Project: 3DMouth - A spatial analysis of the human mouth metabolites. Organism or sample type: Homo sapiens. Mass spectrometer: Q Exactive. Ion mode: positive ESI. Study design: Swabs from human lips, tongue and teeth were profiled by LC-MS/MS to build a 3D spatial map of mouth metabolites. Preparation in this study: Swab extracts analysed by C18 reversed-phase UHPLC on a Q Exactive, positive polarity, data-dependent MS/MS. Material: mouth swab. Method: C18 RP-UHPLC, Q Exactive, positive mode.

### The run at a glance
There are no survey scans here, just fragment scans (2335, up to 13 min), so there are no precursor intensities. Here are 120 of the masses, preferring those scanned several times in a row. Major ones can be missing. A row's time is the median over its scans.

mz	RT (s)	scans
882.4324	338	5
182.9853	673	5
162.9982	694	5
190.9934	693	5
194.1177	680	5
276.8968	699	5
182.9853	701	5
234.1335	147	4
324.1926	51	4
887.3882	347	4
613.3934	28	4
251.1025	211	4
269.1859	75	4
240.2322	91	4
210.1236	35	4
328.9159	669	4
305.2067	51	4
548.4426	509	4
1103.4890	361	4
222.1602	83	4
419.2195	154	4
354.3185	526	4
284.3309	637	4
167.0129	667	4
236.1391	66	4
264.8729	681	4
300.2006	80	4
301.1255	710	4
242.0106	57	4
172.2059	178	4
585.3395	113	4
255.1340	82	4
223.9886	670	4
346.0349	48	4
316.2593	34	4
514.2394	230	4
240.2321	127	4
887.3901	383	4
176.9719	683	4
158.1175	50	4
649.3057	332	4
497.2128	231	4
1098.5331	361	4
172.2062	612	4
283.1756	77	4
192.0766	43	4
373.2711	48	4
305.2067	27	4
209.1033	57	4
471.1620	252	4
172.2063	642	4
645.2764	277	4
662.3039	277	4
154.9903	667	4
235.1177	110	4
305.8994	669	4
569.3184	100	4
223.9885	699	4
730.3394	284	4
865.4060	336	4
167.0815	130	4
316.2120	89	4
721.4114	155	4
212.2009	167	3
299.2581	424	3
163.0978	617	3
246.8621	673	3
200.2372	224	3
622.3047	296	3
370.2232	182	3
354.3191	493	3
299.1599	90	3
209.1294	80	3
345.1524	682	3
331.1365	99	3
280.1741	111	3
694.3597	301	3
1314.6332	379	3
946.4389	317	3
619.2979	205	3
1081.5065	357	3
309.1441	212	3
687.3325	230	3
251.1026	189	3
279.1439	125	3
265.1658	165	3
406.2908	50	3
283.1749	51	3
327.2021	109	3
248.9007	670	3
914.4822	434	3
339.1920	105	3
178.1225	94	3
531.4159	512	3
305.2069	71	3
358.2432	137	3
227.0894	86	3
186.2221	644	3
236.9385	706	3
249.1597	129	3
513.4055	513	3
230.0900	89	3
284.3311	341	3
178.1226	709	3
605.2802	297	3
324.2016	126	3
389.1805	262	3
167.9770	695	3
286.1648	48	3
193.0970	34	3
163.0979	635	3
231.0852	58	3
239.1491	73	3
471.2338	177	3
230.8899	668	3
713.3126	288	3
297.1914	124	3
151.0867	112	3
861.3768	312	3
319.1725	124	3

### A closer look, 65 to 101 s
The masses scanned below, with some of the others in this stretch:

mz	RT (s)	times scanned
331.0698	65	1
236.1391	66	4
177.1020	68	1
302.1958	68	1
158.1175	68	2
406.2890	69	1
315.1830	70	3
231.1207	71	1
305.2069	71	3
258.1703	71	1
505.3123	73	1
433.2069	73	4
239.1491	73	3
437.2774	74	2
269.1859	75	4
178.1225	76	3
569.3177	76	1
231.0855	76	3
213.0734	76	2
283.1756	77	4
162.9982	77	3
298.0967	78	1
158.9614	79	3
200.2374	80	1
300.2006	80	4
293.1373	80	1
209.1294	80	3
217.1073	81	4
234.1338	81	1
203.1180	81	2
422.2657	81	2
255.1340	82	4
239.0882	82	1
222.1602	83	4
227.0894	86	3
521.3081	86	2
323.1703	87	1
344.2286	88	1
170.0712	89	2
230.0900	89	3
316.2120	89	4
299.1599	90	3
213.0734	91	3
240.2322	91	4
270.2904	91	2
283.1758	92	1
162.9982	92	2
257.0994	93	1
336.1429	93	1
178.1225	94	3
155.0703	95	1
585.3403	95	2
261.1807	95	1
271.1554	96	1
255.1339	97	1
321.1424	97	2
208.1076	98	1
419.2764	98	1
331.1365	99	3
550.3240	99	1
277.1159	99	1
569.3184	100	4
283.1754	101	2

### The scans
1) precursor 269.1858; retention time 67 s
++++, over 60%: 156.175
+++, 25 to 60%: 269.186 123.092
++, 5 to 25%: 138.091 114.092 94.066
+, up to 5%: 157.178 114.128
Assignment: Ion formula C14H25N2O3+; adduct and structure open. Confidence 0.96.
Annotated peaks:
269.186: C14H25N2O3+ precursor
156.175: C10H22N+
138.091: C8H12NO+
123.092: C7H11N2+
114.092: C6H12NO+
94.066: C6H8N+

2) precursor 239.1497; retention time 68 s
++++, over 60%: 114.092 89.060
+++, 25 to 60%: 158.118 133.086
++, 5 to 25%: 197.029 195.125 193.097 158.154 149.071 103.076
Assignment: [M+H]+ of C10H22O6; best candidate, uncertain: pentaethylene glycol, OCCOCCOCCOCCOCCO. Confidence 0.64.
Annotated peaks:
133.086: C6H13O3+
103.076: C5H11O2+
89.060: C4H9O2+
Chance of each structure for C10H22O6 [M+H]+:
pentaethylene glycol, OCCOCCOCCOCCOCCO: 0.64
not listed: 0.36

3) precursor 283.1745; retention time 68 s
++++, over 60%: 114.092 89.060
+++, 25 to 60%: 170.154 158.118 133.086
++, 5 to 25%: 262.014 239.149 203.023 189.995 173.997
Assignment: Ion formula C12H27O7+; adduct and structure open. Some main peaks are unassigned, so the spectrum may be mixed.

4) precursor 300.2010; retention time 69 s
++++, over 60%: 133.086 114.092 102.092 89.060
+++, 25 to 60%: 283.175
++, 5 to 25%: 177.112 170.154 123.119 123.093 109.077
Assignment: Ion formula C12H30NO7+; adduct and structure open. Confidence 1.00.
Annotated peaks:
283.175: C12H27O7+ (loss of NH3)
170.154: C10H20NO+
133.086: C6H13O3+
123.119: C9H15+
89.060: C4H9O2+

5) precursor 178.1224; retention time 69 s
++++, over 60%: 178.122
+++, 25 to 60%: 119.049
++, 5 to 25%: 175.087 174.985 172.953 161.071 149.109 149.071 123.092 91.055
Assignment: Ion formula C11H16NO+; adduct and structure open.

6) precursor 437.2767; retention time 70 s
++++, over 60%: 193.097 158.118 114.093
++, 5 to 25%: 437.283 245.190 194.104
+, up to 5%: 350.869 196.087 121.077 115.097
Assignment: Ion formula probably C22H37N4O5+. Confidence 0.61.
Annotated peaks:
245.190: C17H25O+
194.104: C7H16NO5+
193.097: C10H13N2O2+
158.118: C8H16NO2+
121.077: C7H9N2+
114.093: C6H12NO+

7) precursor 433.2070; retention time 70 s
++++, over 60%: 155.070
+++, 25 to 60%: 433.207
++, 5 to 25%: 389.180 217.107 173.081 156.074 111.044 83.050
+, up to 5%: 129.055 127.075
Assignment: [M+H]+ of C20H32O10; best candidate, uncertain: 1,4,7,14,17,20-hexaoxacyclohexacosane-8,13,21,26-tetrone, O=C1CCCCC(=O)OCCOCCOC(=O)CCCCC(=O)OCCOCCO1. Confidence 0.67.
Annotated peaks:
433.207: C20H33O10+ precursor
389.180: C18H29O9+ (loss of C2H4O)
217.107: C10H17O5+
129.055: C6H9O3+
127.075: C7H11O2+
111.044: C6H7O2+
83.050: C5H7O+
Chance of each structure for C20H32O10 [M+H]+:
1,4,7,14,17,20-hexaoxacyclohexacosane-8,13,21,26-tetrone, O=C1CCCCC(=O)OCCOCCOC(=O)CCCCC(=O)OCCOCCO1: 0.67
not listed: 0.33

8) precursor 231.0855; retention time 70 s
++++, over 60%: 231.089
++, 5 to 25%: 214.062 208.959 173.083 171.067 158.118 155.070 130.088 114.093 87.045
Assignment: Fragments with one fitting formula: 87.045 C4H7O2+.

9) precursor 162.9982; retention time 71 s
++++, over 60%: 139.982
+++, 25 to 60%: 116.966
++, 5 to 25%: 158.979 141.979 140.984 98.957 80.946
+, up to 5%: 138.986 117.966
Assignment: Reads as inorganic or metal-containing ion. Confidence 0.80.

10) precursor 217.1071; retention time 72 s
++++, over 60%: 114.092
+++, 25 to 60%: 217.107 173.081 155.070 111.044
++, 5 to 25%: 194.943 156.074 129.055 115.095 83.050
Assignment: Ion formula probably C10H17O5+. Confidence 0.78.
Annotated peaks:
217.107: C10H17O5+ precursor
129.055: C6H9O3+ (loss of C4H8O2)
111.044: C6H7O2+
83.050: C5H7O+

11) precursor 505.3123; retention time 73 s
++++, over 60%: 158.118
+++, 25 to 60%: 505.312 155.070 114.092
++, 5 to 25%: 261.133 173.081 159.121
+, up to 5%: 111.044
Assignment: Ion formula probably C24H45N2O9+. Confidence 0.50.
Annotated peaks:
505.312: C24H45N2O9+ precursor
261.133: C12H21O6+
158.118: C8H16NO2+
114.092: C6H12NO+

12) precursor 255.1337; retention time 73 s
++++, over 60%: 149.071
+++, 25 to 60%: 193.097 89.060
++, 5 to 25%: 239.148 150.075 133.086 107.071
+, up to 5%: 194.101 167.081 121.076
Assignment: Tentatively Cc1ccc(NC(=O)OCCOCCO)cc1N or a related isomer (C12H18N2O4, [M+H]+). Confidence 0.51. Class: Benzene and substituted derivatives.
Annotated peaks:
193.097: C10H13N2O2+ (loss of C2H6O2)
149.071: C8H9N2O+
133.086: C6H13O3+
121.076: C7H9N2+
107.071: C4H11O3+
89.060: C4H9O2+
Chance of each structure for C12H18N2O4 [M+H]+:
Cc1ccc(NC(=O)OCCOCCO)cc1N: 0.39
Cc1ccc(N)cc1NC(=O)OCCOCCO: 0.21
Cc1c(N)cccc1NC(=O)OCCOCCO: 0.15
not listed: 0.25

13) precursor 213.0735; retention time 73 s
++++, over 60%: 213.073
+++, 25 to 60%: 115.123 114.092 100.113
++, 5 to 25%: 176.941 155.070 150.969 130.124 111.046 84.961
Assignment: No annotation.

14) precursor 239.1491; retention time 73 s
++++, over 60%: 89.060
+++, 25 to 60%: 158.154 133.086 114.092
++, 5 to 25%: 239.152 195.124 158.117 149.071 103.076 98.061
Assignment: Likely formula C10H22O6 ([M+H]+, ion C10H23O6+). Confidence 0.81.
Annotated peaks:
239.152: C10H23O6+ precursor
195.124: C8H19O5+ (loss of C2H4O)
133.086: C6H13O3+
103.076: C5H11O2+
89.060: C4H9O2+
Chance of each structure for C10H22O6 [M+H]+:
pentaethylene glycol, OCCOCCOCCOCCOCCO: 0.43
not listed: 0.57

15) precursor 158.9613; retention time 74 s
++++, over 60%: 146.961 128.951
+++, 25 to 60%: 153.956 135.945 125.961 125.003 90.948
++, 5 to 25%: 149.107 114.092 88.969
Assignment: Reads as salt cluster ion. Confidence 0.80.

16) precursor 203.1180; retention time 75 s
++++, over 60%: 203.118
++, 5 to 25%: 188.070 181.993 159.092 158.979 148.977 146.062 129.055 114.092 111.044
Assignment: Ion formula probably C12H15N2O+.

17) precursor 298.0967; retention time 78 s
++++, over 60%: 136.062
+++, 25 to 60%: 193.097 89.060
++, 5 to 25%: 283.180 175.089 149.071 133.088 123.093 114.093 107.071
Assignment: Likely 5'-methylthioadenosine, CSCC1OC(n2cnc3c(N)ncnc32)C(O)C1O (C11H15N5O3S, [M+H]+). Confidence 0.71.
Annotated peaks:
193.097: C10H13N2O2+
149.071: C8H9N2O+
136.062: C5H6N5+ protonated adenine
123.093: C7H11N2+
114.093: C6H12NO+
107.071: C4H11O3+
Chance of each structure for C11H15N5O3S [M+H]+:
5'-methylthioadenosine, CSCC1OC(n2cnc3c(N)ncnc32)C(O)C1O: 0.71
not listed: 0.29

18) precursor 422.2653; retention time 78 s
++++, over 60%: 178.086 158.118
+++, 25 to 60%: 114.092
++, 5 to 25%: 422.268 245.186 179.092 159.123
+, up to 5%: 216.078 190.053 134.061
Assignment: Ion formula probably C22H36N3O5+. Confidence 0.62.
Annotated peaks:
422.268: C22H36N3O5+ precursor
245.186: C12H25N2O3+
178.086: C10H12NO2+
158.118: C8H16NO2+
114.092: C6H12NO+

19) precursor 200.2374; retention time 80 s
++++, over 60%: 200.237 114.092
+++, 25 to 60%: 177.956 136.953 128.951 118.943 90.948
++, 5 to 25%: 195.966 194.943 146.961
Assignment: Ion formula probably C13H30N+. Some main peaks are unassigned, so the spectrum may be mixed.

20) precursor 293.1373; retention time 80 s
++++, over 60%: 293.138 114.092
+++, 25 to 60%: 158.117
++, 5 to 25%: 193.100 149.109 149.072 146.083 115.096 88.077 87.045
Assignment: Fragments with one fitting formula: 88.077 C4H10NO+, 87.045 C4H7O2+.

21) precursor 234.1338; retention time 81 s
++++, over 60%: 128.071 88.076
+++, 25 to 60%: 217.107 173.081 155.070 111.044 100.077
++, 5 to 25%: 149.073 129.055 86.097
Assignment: Ion formula C10H20NO5+; adduct and structure open. Confidence 1.00.
Annotated peaks:
217.107: C10H17O5+ (loss of NH3)
129.055: C6H9O3+
111.044: C6H7O2+

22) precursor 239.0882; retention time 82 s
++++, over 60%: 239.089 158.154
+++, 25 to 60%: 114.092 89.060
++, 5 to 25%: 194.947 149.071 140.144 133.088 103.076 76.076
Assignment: Ion formula probably C10H16NaO5+. Another ion of the same compound would help confirm this. Some main peaks are unassigned, so the spectrum may be mixed.

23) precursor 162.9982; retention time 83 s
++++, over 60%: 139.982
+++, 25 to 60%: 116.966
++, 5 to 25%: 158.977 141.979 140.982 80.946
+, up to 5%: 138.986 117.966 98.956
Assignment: Reads as inorganic or metal-containing ion. Confidence 0.80.

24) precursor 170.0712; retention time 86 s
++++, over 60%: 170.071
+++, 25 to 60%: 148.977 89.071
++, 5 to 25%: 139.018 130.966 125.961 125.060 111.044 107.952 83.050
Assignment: Fragments with one fitting formula: 89.071 C3H9N2O+.

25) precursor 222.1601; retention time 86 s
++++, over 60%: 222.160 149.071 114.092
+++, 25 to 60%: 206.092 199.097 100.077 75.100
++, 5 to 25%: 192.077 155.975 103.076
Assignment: Likely formula C12H19N3O ([M+H]+, ion C12H20N3O+).

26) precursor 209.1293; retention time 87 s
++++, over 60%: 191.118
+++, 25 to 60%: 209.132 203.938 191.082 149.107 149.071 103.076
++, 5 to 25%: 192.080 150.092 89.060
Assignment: Precursor loses H2O to 191.118, C2H4O2 to 149.107. Fragments with one fitting formula: 89.060 C4H9O2+.

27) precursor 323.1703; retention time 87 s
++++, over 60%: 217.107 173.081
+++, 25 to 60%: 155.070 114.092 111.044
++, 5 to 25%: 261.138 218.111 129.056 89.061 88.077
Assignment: Ion formula C14H27O8+; adduct and structure open. Confidence 0.98.
Annotated peaks:
217.107: C10H17O5+
129.056: C6H9O3+
111.044: C6H7O2+
89.061: C4H9O2+

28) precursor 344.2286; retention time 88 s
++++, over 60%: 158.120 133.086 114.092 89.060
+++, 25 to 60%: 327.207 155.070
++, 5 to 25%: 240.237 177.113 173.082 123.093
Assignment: Ion formula C14H34NO8+; adduct and structure open. Confidence 0.99.
Annotated peaks:
177.113: C8H17O4+
133.086: C6H13O3+
89.060: C4H9O2+

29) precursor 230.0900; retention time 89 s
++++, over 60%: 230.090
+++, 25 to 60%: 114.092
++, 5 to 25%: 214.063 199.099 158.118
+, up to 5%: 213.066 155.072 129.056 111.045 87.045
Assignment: Ion formula C10H13N3NaO2+; adduct and structure open. Another ion of the same compound would help confirm this. Confidence 0.94.
Annotated peaks:
230.090: C10H13N3NaO2+ precursor
114.092: C6H12NO+
111.045: C6H7O2+
87.045: C4H7O2+

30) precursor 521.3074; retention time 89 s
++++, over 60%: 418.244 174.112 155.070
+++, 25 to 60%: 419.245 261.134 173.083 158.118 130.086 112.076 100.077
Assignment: Fragments with one fitting formula: 100.077 C5H10NO+.

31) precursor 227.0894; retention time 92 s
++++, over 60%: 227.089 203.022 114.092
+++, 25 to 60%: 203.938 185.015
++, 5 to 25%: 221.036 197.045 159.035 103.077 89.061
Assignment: Ion formula probably C10H12N4NaO+. Another ion of the same compound would help confirm this.

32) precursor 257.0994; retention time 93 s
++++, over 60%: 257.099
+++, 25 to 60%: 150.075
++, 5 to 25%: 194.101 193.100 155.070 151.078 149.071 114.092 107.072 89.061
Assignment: Ion formula C10H18NaO6+; adduct and structure open. Another ion of the same compound would help confirm this.

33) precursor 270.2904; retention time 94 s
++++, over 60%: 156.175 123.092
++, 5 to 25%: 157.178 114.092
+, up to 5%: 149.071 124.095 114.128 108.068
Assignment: Ion formula probably C16H36N3+. Confidence 0.61.
Annotated peaks:
156.175: C10H22N+

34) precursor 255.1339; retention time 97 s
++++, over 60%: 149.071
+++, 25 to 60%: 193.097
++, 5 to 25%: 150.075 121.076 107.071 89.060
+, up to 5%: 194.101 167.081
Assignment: Tentatively Cc1ccc(NC(=O)OCCOCCO)cc1N or a related isomer (C12H18N2O4, [M+H]+). Confidence 0.51.
Annotated peaks:
193.097: C10H13N2O2+ (loss of C2H6O2)
167.081: C8H11N2O2+ (loss of C4H8O2)
149.071: C8H9N2O+
121.076: C7H9N2+
107.071: C4H11O3+
89.060: C4H9O2+
Chance of each structure for C12H18N2O4 [M+H]+:
Cc1ccc(NC(=O)OCCOCCO)cc1N: 0.39
Cc1ccc(N)cc1NC(=O)OCCOCCO: 0.21
Cc1c(N)cccc1NC(=O)OCCOCCO: 0.15
not listed: 0.25

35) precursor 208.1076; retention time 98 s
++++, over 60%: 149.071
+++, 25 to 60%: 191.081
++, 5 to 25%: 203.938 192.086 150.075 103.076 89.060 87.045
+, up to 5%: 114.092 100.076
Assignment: Ion formula C10H14N3O2+; adduct and structure open. Confidence 0.96.
Annotated peaks:
191.081: C10H11N2O2+ (loss of NH3)
149.071: C8H9N2O+ (loss of C2H5NO)
114.092: C6H12NO+ (loss of C4H2N2O)
103.076: C5H11O2+
100.076: C5H10NO+
87.045: C4H7O2+

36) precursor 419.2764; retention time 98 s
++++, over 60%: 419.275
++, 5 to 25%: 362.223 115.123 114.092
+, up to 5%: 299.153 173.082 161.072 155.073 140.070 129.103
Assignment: Fragments with one fitting formula: 115.123 C6H15N2+.

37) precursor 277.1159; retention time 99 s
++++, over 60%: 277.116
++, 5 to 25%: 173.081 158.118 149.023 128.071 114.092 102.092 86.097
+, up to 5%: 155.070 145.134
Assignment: Appears at about the same time as scan 34, and together they fit one molecule, C12H18N2O4, as [M+H]+ there and [M+Na]+ here. The ion is then C12H18N2NaO4+.
Annotated peaks:
277.116: C12H18N2NaO4+ precursor
158.118: C8H16NO2+
149.023: C8H5O3+
128.071: C6H10NO2+
114.092: C6H12NO+
102.092: C5H12NO+
86.097: C5H12N+

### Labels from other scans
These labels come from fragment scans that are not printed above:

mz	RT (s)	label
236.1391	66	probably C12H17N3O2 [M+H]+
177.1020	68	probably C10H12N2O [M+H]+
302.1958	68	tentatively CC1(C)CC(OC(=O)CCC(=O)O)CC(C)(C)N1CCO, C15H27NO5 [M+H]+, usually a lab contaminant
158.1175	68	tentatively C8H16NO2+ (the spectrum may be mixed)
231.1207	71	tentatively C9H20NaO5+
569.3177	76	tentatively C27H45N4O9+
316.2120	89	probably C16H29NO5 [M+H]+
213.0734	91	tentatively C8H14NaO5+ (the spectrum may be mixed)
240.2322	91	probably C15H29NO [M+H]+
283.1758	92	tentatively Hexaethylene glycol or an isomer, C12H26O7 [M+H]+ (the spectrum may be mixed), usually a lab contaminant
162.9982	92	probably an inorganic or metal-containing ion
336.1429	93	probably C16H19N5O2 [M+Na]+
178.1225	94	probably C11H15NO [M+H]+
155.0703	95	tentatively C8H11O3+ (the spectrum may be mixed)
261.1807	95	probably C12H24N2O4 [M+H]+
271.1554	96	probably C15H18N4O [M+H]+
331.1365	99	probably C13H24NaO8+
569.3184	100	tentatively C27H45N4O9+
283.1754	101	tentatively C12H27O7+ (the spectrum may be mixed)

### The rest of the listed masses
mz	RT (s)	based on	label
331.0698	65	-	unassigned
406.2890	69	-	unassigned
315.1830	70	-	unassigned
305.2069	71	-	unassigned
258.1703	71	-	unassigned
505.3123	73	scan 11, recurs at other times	tentatively C24H45N2O9+ (perhaps background, or a peak's tail)
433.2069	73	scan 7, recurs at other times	tentatively 1,4,7,14,17,20-hexaoxacyclohexacosane-8,13,21,26-tetrone, C20H32O10 [M+H]+, usually a lab contaminant (perhaps background, or a peak's tail)
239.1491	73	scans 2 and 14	tentatively pentaethylene glycol, C10H22O6 [M+H]+, usually a lab contaminant
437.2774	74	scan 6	tentatively C22H37N4O5+
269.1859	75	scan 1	C14H25N2O3+
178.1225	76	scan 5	probably C11H16NO+
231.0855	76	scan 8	unassigned
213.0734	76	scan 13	unassigned
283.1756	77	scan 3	probably C12H27O7+ (the spectrum may be mixed)
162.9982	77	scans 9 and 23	probably an inorganic or metal-containing ion
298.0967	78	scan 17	likely 5'-methylthioadenosine, C11H15N5O3S [M+H]+
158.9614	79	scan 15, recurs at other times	probably a salt cluster ion (perhaps background, or a peak's tail)
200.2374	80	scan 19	tentatively C13H30N+ (the spectrum may be mixed)
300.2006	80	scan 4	C12H30NO7+
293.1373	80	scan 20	unassigned
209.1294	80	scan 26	unassigned
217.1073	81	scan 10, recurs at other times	tentatively C10H17O5+ (perhaps background, or a peak's tail)
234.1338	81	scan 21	C10H20NO5+
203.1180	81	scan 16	tentatively C12H15N2O+
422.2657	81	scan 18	tentatively C22H36N3O5+
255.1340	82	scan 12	tentatively Cc1ccc(NC(=O)OCCOCCO)cc1N or an isomer, C12H18N2O4 [M+H]+
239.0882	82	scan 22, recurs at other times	tentatively C10H16NaO5+ (the spectrum may be mixed) (perhaps background, or a peak's tail)
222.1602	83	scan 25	probably C12H19N3O [M+H]+
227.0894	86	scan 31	tentatively C10H12N4NaO+
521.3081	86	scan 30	unassigned
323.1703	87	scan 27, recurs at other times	C14H27O8+ (perhaps background, or a peak's tail)
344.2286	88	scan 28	C14H34NO8+
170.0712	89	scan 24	unassigned
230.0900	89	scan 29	probably C10H13N3NaO2+
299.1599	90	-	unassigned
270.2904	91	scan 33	tentatively C16H36N3+
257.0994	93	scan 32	probably C10H18NaO6+
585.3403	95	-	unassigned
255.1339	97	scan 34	tentatively Cc1ccc(NC(=O)OCCOCCO)cc1N or an isomer, C12H18N2O4 [M+H]+
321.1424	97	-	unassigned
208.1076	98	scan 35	C10H14N3O2+
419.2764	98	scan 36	unassigned
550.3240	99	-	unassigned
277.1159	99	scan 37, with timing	probably [M+Na]+ of the molecule that gives 255.1339 (tentatively Cc1ccc(NC(=O)OCCOCCO)cc1N or an isomer)

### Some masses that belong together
- At 97 s, 2 masses probably come from one molecule, tentatively Cc1ccc(NC(=O)OCCOCCO)cc1N or an isomer (C12H18N2O4): 255.1339 [M+H]+ and 277.1159 [M+Na]+.